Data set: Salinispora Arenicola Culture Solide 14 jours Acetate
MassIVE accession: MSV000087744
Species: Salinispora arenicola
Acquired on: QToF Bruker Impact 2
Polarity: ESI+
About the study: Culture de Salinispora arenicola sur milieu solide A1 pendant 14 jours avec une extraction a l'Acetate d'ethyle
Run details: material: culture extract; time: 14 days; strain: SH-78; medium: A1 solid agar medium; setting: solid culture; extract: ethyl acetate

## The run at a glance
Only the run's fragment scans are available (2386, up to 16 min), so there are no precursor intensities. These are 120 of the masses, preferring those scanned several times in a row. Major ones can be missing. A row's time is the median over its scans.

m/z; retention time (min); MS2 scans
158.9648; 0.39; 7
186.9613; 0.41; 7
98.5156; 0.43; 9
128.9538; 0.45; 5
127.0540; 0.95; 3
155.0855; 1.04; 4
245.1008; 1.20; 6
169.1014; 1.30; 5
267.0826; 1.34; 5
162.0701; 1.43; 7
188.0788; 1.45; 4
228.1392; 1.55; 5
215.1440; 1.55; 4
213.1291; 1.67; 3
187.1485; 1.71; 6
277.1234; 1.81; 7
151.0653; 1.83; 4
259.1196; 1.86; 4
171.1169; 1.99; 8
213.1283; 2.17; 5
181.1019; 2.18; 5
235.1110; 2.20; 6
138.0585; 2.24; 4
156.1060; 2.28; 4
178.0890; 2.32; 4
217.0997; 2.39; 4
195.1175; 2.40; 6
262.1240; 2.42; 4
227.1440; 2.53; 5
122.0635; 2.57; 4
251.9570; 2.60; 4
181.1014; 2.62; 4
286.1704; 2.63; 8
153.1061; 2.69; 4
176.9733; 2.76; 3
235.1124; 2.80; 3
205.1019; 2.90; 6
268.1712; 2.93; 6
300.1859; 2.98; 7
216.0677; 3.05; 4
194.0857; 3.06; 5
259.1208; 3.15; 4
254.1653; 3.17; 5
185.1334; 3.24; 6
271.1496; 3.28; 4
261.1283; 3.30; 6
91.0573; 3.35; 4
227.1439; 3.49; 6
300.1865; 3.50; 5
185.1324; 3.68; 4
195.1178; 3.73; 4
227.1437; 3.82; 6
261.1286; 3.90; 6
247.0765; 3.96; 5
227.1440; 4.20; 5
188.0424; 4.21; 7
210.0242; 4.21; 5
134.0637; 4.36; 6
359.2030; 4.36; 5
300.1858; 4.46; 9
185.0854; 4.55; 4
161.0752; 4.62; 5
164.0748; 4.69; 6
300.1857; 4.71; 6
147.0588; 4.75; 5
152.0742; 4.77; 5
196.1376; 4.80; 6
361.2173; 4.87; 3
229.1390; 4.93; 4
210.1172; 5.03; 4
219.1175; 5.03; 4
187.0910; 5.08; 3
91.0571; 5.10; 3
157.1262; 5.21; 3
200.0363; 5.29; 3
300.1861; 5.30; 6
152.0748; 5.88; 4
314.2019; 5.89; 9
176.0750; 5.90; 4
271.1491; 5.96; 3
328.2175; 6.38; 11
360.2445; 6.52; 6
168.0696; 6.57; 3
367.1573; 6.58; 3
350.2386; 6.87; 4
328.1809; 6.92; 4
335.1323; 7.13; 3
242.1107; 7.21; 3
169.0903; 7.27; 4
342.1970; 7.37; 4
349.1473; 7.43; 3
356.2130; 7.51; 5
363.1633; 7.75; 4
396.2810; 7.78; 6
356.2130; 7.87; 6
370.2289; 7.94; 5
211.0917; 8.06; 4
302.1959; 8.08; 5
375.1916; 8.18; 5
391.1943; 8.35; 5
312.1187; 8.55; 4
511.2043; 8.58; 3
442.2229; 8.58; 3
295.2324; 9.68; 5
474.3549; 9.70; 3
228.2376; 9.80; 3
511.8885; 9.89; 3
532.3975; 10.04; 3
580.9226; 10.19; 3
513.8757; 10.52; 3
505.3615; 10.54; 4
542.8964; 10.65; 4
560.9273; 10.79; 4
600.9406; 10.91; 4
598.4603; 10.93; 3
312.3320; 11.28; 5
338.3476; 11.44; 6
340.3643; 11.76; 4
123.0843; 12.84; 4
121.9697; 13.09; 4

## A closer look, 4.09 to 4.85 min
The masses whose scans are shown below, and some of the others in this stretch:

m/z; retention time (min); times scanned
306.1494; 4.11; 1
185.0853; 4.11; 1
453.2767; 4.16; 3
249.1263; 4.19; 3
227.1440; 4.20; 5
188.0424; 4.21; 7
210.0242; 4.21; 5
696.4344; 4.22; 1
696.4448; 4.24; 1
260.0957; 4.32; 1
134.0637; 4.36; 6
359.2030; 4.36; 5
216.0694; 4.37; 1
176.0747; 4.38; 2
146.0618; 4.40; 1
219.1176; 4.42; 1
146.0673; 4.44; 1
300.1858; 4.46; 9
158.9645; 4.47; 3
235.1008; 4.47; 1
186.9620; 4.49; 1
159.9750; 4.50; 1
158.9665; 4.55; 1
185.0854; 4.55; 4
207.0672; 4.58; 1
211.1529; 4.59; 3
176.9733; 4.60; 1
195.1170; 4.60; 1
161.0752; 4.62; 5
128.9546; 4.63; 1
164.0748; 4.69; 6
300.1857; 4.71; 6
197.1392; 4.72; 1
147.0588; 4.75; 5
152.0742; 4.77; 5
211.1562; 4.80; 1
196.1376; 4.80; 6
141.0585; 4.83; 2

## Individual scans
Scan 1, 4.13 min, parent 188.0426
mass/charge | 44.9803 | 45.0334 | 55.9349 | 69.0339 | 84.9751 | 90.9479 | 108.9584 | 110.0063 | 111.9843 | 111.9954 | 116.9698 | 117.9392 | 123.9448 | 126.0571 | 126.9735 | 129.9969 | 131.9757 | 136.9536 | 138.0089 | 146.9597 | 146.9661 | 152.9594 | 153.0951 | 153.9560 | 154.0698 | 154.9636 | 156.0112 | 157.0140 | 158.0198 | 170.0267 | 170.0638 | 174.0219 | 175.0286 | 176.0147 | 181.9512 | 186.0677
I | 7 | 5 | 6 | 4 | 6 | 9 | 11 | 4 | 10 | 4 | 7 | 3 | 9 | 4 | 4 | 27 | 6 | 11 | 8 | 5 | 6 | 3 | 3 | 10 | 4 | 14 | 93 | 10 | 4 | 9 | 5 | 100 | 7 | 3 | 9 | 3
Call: Ion C7H10NO3S+, likely [M+H]+ of C7H9NO3S; structure open. Confidence 0.76.
Peak formulas, by exact mass:
  44.9803 CHS+ (loss of C6H9NO3)
  45.0334 C2H5O+ (loss of C5H5NO2S)
  84.9751 C3HOS+ (loss of C4H9NO2)
  111.9843 C4H2NOS+ (loss of C3H8O2)
  131.9757 C3H2NO3S+ (loss of C4H8)
  156.0112 C6H6NO2S+ (loss of CH4O)
  170.0267 C7H8NO2S+ (loss of H2O)
  174.0219 C6H8NO3S+ (loss of CH2)

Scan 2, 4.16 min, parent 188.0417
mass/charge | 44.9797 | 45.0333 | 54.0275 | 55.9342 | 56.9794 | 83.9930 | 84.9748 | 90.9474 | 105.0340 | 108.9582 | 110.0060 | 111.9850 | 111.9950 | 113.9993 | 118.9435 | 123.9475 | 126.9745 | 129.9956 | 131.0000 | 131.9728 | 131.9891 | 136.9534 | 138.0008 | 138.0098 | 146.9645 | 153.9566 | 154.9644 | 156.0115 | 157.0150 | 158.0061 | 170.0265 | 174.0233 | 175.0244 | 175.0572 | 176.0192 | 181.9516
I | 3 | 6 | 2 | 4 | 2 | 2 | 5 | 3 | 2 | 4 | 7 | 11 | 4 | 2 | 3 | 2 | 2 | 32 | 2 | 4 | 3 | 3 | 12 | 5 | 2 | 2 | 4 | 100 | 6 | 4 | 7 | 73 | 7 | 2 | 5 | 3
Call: Ion C7H10NO3S+, likely [M+H]+ of C7H9NO3S; structure open. Confidence 0.78.
Peak formulas, by exact mass:
  45.0333 C2H5O+ (loss of C5H5NO2S)
  84.9748 C3HOS+ (loss of C4H9NO2)
  110.0060 C5H4NS+ (loss of C2H6O3)
  111.9850 C4H2NOS+ (loss of C3H8O2)
  129.9956 C4H4NO2S+ (loss of C3H6O)
  138.0008 C6H4NOS+
  156.0115 C6H6NO2S+ (loss of CH4O)
  170.0265 C7H8NO2S+ (loss of H2O)

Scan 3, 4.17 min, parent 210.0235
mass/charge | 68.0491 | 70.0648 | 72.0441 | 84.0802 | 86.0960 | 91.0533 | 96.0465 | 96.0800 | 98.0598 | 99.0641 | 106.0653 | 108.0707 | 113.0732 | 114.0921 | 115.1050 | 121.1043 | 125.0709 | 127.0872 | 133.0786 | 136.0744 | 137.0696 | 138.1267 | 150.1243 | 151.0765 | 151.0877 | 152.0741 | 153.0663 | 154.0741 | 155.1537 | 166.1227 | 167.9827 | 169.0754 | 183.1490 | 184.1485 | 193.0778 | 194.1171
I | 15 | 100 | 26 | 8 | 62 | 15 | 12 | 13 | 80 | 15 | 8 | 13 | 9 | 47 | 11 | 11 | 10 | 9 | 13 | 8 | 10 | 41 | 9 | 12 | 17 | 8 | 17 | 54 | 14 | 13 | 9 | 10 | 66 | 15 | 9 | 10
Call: Appears at about the same time as scan 1, and the two masses fit one molecule, C7H9NO3S, as [M+H]+ there and [M+Na]+ here. So this ion is probably C7H9NNaO3S+.

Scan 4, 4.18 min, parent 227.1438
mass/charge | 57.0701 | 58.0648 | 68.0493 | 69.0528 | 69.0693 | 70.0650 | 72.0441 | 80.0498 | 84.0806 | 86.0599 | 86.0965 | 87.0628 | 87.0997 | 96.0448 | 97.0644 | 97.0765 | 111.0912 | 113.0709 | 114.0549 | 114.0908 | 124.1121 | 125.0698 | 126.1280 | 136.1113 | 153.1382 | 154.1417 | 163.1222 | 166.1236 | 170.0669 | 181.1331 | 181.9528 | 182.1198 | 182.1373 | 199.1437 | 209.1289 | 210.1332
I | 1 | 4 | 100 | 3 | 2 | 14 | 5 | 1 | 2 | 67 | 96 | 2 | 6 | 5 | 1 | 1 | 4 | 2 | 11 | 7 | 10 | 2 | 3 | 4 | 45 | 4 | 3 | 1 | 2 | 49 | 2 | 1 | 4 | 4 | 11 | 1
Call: Ion C11H19N2O3+, likely [M+H]+ of C11H18N2O3; structure open. A better scan would help confirm this. Confidence 0.88.
Ranked candidates for C11H18N2O3 [M+H]+:
  CC(C)CC1NC(=O)C2C(O)CCN2C1=O (22%)
  cyclo(L-Leu-L-4-Hyp), CC(C)CC1NC(=O)C2CC(O)CN2C1=O (10%)
  cyclo(2-Hydroxy-Pro-Leu), CC(C)CC1NC(=O)C2(O)CCCN2C1=O (7%)
  CCC(C)C1NC(=O)C2C(O)CCN2C1=O (5%)
  CC(C)CC1N=C(O)C2CCC(O)N2C1=O (5%)
  not listed (51%)
Peak formulas, by exact mass:
  68.0493 C4H6N+ (loss of C7H13NO3)
  70.0650 C4H8N+ (loss of C7H11NO3)
  72.0441 C3H6NO+ (loss of C8H13NO2)
  86.0599 C4H8NO+ (loss of C7H11NO2)
  86.0965 C5H12N+ (loss of C6H7NO3)
  96.0448 C5H6NO+ (loss of C6H13NO2)
  114.0549 C5H8NO2+ (loss of C6H11NO)
  114.0908 C6H12NO+ (loss of C5H7NO2)
  124.1121 C8H14N+ (loss of C3H5NO3)
  153.1382 C9H17N2+ (loss of C2H2O3)
  181.1331 C10H17N2O+ (loss of CH2O2)
  199.1437 C10H19N2O2+ (loss of CO)
  209.1289 C11H17N2O2+ (loss of H2O)

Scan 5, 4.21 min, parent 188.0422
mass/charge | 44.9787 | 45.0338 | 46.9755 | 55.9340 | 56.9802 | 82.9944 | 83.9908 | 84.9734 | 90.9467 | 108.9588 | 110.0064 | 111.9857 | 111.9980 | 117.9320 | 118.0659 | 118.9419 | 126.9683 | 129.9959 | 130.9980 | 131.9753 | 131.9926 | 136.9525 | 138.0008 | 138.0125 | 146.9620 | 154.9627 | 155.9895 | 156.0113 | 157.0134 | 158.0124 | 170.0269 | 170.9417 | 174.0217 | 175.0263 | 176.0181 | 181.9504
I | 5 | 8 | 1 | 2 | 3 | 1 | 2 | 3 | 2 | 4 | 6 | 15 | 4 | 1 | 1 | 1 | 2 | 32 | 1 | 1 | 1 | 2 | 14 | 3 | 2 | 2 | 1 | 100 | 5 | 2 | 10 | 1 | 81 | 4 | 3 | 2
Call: Ion C7H10NO3S+, likely [M+H]+ of C7H9NO3S; structure open. Confidence 0.78.
Peak formulas, by exact mass:
  44.9787 CHS+ (loss of C6H9NO3)
  45.0338 C2H5O+ (loss of C5H5NO2S)
  110.0064 C5H4NS+ (loss of C2H6O3)
  111.9857 C4H2NOS+ (loss of C3H8O2)
  129.9959 C4H4NO2S+ (loss of C3H6O)
  138.0008 C6H4NOS+
  156.0113 C6H6NO2S+ (loss of CH4O)
  170.0269 C7H8NO2S+ (loss of H2O)
  174.0217 C6H8NO3S+ (loss of CH2)

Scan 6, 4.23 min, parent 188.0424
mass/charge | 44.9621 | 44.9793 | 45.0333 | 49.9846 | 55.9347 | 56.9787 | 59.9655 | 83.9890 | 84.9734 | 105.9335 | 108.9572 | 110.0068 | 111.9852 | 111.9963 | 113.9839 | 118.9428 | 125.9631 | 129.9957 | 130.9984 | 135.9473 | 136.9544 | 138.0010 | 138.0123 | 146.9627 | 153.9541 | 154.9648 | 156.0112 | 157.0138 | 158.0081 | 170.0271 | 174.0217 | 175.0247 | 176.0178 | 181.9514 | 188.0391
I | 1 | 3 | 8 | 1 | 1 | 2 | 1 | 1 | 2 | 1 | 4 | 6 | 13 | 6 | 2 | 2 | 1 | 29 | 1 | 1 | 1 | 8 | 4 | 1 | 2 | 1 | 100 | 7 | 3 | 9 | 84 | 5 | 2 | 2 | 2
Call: Ion C7H10NO3S+, likely [M+H]+ of C7H9NO3S; structure open. Confidence 0.78.
Peak formulas, by exact mass:
  45.0333 C2H5O+ (loss of C5H5NO2S)
  110.0068 C5H4NS+ (loss of C2H6O3)
  111.9852 C4H2NOS+ (loss of C3H8O2)
  129.9957 C4H4NO2S+ (loss of C3H6O)
  138.0010 C6H4NOS+
  156.0112 C6H6NO2S+ (loss of CH4O)
  170.0271 C7H8NO2S+ (loss of H2O)
  174.0217 C6H8NO3S+ (loss of CH2)
  188.0391 C7H10NO3S+ precursor

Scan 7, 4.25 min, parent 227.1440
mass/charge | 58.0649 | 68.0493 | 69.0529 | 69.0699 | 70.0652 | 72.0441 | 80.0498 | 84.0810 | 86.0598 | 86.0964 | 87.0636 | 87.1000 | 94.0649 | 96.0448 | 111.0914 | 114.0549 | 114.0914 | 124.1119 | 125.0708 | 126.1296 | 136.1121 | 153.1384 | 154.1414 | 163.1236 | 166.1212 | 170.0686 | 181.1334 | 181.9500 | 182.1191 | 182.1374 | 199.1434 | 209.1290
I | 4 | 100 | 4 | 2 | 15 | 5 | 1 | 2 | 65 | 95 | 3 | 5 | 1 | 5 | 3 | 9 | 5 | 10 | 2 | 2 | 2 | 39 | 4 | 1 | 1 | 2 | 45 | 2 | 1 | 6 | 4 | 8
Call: Ion C11H19N2O3+, likely [M+H]+ of C11H18N2O3; structure open. A better scan would help confirm this. Confidence 0.76.
Ranked candidates for C11H18N2O3 [M+H]+:
  CC(C)CC1NC(=O)C2C(O)CCN2C1=O (19%)
  cyclo(L-Leu-L-4-Hyp), CC(C)CC1NC(=O)C2CC(O)CN2C1=O (9%)
  cyclo(2-Hydroxy-Pro-Leu), CC(C)CC1NC(=O)C2(O)CCCN2C1=O (6%)
  CCC(C)C1NC(=O)C2C(O)CCN2C1=O (5%)
  CC(C)CC1N=C(O)C2CCC(O)N2C1=O (4%)
  not listed (57%)
Peak formulas, by exact mass:
  58.0649 C3H8N+ (loss of C8H11NO3)
  68.0493 C4H6N+ (loss of C7H13NO3)
  70.0652 C4H8N+ (loss of C7H11NO3)
  72.0441 C3H6NO+ (loss of C8H13NO2)
  86.0598 C4H8NO+ (loss of C7H11NO2)
  86.0964 C5H12N+ (loss of C6H7NO3)
  96.0448 C5H6NO+ (loss of C6H13NO2)
  114.0549 C5H8NO2+ (loss of C6H11NO)
  114.0914 C6H12NO+ (loss of C5H7NO2)
  124.1119 C8H14N+ (loss of C3H5NO3)
  153.1384 C9H17N2+ (loss of C2H2O3)
  181.1334 C10H17N2O+ (loss of CH2O2)
  209.1290 C11H17N2O2+ (loss of H2O)

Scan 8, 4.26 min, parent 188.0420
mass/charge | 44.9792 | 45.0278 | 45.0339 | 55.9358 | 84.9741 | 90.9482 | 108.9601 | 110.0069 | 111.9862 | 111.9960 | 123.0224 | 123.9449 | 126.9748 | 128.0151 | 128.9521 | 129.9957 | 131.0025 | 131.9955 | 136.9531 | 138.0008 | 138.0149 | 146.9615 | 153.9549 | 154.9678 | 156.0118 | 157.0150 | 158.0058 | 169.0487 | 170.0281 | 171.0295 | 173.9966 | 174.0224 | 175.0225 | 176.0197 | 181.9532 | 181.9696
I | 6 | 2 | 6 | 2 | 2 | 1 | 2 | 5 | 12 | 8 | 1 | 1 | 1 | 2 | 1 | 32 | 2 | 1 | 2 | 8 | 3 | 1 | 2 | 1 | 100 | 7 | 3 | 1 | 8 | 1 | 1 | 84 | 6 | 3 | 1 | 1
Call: Ion C7H10NO3S+, likely [M+H]+ of C7H9NO3S; structure open. Confidence 0.78.
Peak formulas, by exact mass:
  44.9792 CHS+ (loss of C6H9NO3)
  45.0339 C2H5O+ (loss of C5H5NO2S)
  110.0069 C5H4NS+ (loss of C2H6O3)
  111.9862 C4H2NOS+ (loss of C3H8O2)
  129.9957 C4H4NO2S+ (loss of C3H6O)
  138.0008 C6H4NOS+
  156.0118 C6H6NO2S+ (loss of CH4O)
  170.0281 C7H8NO2S+ (loss of H2O)
  174.0224 C6H8NO3S+ (loss of CH2)

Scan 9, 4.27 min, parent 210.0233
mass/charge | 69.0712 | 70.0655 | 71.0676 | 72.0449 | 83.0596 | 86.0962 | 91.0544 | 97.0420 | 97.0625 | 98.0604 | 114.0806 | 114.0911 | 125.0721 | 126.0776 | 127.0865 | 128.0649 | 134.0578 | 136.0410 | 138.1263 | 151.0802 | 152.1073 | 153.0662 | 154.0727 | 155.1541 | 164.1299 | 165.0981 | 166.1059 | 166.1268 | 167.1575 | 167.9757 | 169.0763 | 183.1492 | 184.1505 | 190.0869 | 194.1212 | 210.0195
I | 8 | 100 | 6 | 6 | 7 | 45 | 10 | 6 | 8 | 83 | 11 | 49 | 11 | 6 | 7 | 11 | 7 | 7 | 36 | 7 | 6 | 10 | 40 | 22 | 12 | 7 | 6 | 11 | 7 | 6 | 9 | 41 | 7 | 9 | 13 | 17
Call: Comes out with scan 1, and together they fit one molecule, C7H9NO3S, as [M+H]+ there and [M+Na]+ here. That would make the ion C7H9NNaO3S+.

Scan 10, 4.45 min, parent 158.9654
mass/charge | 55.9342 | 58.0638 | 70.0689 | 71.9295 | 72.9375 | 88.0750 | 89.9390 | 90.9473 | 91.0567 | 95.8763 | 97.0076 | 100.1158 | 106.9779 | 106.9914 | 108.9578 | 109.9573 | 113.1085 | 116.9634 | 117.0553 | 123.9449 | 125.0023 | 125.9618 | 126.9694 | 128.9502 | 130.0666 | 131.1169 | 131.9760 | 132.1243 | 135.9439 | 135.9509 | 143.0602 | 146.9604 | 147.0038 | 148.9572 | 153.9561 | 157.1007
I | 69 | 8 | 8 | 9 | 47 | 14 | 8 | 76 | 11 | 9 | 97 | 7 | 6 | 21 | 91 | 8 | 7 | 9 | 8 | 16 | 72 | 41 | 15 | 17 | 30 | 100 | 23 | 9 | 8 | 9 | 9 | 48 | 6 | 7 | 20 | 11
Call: Likely salt cluster ion. A better scan would help confirm this. Confidence 0.78.

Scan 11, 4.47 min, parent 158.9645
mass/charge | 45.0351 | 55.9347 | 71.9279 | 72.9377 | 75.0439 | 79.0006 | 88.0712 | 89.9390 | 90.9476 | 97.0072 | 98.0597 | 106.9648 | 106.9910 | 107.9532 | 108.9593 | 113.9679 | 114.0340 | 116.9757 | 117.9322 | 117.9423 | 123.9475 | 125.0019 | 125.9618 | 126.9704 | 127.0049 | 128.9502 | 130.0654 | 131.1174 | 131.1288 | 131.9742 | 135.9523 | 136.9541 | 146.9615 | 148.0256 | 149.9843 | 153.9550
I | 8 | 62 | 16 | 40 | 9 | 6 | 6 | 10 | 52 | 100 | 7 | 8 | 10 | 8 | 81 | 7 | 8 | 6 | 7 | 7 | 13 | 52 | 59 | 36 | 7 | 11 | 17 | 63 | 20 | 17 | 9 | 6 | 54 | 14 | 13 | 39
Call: Likely salt cluster ion. Confidence 0.80.

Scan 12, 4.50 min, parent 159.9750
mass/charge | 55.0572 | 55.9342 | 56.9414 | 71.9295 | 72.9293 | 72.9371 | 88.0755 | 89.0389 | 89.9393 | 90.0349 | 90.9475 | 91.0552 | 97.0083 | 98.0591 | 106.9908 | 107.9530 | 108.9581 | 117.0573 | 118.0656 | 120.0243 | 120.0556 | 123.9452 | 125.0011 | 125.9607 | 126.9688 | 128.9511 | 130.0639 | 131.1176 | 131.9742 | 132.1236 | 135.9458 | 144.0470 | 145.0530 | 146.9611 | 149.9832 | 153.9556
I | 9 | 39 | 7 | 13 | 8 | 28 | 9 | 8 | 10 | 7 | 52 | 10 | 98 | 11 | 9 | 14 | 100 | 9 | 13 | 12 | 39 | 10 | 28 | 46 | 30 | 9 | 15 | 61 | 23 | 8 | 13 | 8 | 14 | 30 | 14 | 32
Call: Likely inorganic or metal-containing ion. Confidence 0.80.

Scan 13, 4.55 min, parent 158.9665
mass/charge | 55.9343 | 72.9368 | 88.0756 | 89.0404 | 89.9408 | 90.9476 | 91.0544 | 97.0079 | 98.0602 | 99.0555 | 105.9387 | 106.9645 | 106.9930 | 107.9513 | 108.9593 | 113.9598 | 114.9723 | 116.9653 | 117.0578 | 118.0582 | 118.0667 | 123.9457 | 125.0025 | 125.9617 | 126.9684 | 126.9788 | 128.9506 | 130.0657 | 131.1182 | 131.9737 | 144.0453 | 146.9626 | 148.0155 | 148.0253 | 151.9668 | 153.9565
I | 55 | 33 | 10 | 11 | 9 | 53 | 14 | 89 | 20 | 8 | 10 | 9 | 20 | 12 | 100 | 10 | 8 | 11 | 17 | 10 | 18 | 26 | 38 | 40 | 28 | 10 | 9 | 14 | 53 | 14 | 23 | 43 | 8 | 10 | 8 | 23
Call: Likely salt cluster ion. A better scan would help confirm this. Confidence 0.78.

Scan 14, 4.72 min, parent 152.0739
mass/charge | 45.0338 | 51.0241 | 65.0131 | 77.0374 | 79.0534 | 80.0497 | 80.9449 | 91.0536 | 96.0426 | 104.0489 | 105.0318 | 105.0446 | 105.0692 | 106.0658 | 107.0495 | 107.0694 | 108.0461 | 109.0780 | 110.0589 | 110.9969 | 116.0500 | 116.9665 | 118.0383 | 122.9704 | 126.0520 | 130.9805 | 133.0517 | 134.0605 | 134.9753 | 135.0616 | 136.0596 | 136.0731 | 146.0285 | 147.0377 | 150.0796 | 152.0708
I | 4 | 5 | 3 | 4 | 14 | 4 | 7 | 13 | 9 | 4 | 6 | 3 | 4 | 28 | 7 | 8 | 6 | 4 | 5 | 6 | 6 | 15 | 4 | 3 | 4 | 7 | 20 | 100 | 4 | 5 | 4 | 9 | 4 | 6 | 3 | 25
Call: Ion C8H10NO2+, likely [M+H]+ of C8H9NO2; structure open. Confidence 0.80.
Peak formulas, by exact mass:
  45.0338 C2H5O+ (loss of C6H5NO)
  77.0374 C6H5+ (loss of C2H5NO2)
  79.0534 C6H7+ (loss of C2H3NO2)
  91.0536 C7H7+ (loss of CH3NO2)
  104.0489 C7H6N+ (loss of CH4O2)
  106.0658 C7H8N+ (loss of CH2O2)
  107.0495 C7H7O+ (loss of CH3NO)
  110.0589 C6H8NO+ (loss of C2H2O)
  116.0500 C8H6N+ (loss of 2 H2O)
  133.0517 C8H7NO+•
  134.0605 C8H8NO+ (loss of H2O)
  152.0708 C8H10NO2+ precursor

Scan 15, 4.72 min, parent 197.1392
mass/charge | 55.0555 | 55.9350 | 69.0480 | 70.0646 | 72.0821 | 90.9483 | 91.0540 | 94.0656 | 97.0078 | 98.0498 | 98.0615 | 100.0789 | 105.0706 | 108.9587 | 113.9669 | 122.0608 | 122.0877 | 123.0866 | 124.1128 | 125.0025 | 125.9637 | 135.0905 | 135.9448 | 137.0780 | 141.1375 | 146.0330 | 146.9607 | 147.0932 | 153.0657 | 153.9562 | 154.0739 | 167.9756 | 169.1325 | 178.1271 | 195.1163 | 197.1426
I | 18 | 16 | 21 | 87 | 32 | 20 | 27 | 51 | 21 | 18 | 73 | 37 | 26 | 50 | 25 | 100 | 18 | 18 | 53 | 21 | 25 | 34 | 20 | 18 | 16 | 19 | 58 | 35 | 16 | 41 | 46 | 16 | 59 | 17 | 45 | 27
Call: Best ion formula, uncertain: C11H18NO2+. What was isolated is the M+1 isotope of that ion.

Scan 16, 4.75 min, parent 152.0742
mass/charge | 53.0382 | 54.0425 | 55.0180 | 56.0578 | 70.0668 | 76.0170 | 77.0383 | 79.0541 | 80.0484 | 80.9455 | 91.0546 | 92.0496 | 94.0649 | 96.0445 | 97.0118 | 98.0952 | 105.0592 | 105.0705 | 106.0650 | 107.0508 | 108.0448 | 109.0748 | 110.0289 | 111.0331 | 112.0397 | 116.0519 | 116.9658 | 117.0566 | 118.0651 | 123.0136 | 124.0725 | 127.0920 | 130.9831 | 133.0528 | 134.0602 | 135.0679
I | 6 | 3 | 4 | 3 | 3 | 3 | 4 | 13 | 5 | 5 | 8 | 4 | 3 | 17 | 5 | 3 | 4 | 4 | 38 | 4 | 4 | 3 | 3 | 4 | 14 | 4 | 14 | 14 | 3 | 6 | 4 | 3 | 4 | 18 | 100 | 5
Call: Ion C8H10NO2+, likely [M+H]+ of C8H9NO2; structure open. Confidence 0.81.
Peak formulas, by exact mass:
  53.0382 C4H5+ (loss of C4H5NO2)
  55.0180 C3H3O+ (loss of C5H7NO)
  77.0383 C6H5+ (loss of C2H5NO2)
  79.0541 C6H7+ (loss of C2H3NO2)
  80.0484 C5H6N+ (loss of C3H4O2)
  91.0546 C7H7+ (loss of CH3NO2)
  92.0496 C6H6N+ (loss of C2H4O2)
  96.0445 C5H6NO+ (loss of C3H4O)
  106.0650 C7H8N+ (loss of CH2O2)
  112.0397 C5H6NO2+ (loss of C3H4)
  117.0566 C8H7N+•
  133.0528 C8H7NO+•
  134.0602 C8H8NO+ (loss of H2O)

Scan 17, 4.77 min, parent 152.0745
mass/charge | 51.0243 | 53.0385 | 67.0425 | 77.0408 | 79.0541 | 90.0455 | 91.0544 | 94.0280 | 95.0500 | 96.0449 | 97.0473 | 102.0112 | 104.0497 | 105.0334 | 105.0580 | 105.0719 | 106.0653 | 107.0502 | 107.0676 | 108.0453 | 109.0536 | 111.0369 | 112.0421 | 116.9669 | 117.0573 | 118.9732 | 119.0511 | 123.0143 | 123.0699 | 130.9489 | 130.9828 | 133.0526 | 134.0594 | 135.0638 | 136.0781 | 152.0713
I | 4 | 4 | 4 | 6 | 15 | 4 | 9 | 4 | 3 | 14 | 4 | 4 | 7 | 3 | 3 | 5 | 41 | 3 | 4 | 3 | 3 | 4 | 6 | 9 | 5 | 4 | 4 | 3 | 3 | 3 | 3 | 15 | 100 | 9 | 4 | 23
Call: Ion C8H10NO2+, likely [M+H]+ of C8H9NO2; structure open. Confidence 0.82.
Peak formulas, by exact mass:
  53.0385 C4H5+ (loss of C4H5NO2)
  79.0541 C6H7+ (loss of C2H3NO2)
  91.0544 C7H7+ (loss of CH3NO2)
  94.0280 C5H4NO+ (loss of C3H6O)
  96.0449 C5H6NO+ (loss of C3H4O)
  104.0497 C7H6N+ (loss of CH4O2)
  106.0653 C7H8N+ (loss of CH2O2)
  133.0526 C8H7NO+•
  134.0594 C8H8NO+ (loss of H2O)
  152.0713 C8H10NO2+ precursor

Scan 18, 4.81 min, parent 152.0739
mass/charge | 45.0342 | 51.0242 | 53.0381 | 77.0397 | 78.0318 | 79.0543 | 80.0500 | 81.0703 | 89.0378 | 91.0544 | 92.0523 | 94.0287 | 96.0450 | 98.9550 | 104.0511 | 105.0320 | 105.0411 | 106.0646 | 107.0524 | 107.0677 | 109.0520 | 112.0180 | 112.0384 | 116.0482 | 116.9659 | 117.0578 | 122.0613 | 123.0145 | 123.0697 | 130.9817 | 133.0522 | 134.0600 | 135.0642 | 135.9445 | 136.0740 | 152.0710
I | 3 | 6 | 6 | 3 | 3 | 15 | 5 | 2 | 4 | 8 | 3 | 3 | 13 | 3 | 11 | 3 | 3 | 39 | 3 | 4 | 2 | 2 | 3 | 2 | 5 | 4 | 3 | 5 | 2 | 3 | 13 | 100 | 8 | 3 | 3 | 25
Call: Ion C8H10NO2+, likely [M+H]+ of C8H9NO2; structure open. Confidence 0.82.
Peak formulas, by exact mass:
  53.0381 C4H5+ (loss of C4H5NO2)
  79.0543 C6H7+ (loss of C2H3NO2)
  80.0500 C5H6N+ (loss of C3H4O2)
  89.0378 C7H5+ (loss of CH5NO2)
  91.0544 C7H7+ (loss of CH3NO2)
  96.0450 C5H6NO+ (loss of C3H4O)
  106.0646 C7H8N+ (loss of CH2O2)
  133.0522 C8H7NO+•
  134.0600 C8H8NO+ (loss of H2O)
  152.0710 C8H10NO2+ precursor

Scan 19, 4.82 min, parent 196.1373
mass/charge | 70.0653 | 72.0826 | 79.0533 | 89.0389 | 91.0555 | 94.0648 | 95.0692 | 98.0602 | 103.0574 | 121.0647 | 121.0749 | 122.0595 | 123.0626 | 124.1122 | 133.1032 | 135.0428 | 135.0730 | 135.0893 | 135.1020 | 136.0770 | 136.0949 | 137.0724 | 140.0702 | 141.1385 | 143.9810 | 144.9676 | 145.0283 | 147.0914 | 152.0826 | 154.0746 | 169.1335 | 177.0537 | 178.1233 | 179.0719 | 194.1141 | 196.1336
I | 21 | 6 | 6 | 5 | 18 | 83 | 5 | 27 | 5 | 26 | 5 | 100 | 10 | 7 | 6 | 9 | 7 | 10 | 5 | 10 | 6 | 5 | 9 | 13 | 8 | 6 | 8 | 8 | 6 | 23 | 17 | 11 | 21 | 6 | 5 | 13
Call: Best ion formula, uncertain: C11H18NO2+. Confidence 0.83.
Peak formulas, by exact mass:
  70.0653 C4H8N+ (loss of C7H10O2)
  79.0533 C6H7+ (loss of C5H11NO2)
  89.0389 C7H5+
  94.0648 C6H8N+ (loss of C5H10O2)
  98.0602 C5H8NO+ (loss of C6H10O)
  121.0647 C8H9O+ (loss of C3H9NO)
  122.0595 C7H8NO+ (loss of C4H10O)
  124.1122 C8H14N+ (loss of C3H4O2)
  140.0702 C7H10NO2+ (loss of C4H8)
  178.1233 C11H16NO+ (loss of H2O)
  196.1336 C11H18NO2+ precursor

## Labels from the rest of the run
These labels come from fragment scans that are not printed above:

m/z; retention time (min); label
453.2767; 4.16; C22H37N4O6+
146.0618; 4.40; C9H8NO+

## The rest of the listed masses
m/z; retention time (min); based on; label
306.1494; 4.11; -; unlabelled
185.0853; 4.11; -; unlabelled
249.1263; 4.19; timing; probably [M+Na]+ of the molecule that gives 227.1440 (C11H18N2O3)
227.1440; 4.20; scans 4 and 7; probably C11H18N2O3 [M+H]+
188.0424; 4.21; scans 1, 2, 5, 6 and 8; probably C7H9NO3S [M+H]+
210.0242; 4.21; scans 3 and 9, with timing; probably [M+Na]+ of the molecule that gives 188.0424 (C7H9NO3S)
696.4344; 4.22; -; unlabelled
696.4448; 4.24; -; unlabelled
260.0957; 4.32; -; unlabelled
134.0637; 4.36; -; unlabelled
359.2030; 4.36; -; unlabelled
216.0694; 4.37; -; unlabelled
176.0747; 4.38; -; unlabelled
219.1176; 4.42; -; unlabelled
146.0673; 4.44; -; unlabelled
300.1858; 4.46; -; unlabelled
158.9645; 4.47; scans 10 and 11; probably a salt cluster ion
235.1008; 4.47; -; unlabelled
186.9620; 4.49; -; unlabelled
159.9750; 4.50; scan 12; probably an inorganic or metal-containing ion
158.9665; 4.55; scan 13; probably a salt cluster ion
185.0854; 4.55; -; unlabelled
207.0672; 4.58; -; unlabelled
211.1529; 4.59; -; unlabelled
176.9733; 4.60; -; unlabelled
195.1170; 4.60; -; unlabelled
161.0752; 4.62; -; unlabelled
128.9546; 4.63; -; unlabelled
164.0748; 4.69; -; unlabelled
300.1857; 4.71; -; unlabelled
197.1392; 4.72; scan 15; perhaps an isotope peak of C11H18NO2+
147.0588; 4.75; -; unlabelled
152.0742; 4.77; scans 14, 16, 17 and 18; probably C8H9NO2 [M+H]+
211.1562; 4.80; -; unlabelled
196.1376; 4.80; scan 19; tentatively C11H18NO2+
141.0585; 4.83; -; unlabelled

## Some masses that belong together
- At 4.20 min, 2 masses probably come from one molecule, C11H18N2O3: 227.1440 [M+H]+ and 249.1263 [M+Na]+.
- At 4.21 min, 2 masses probably come from one molecule, C7H9NO3S: 188.0424 [M+H]+ and 210.0242 [M+Na]+.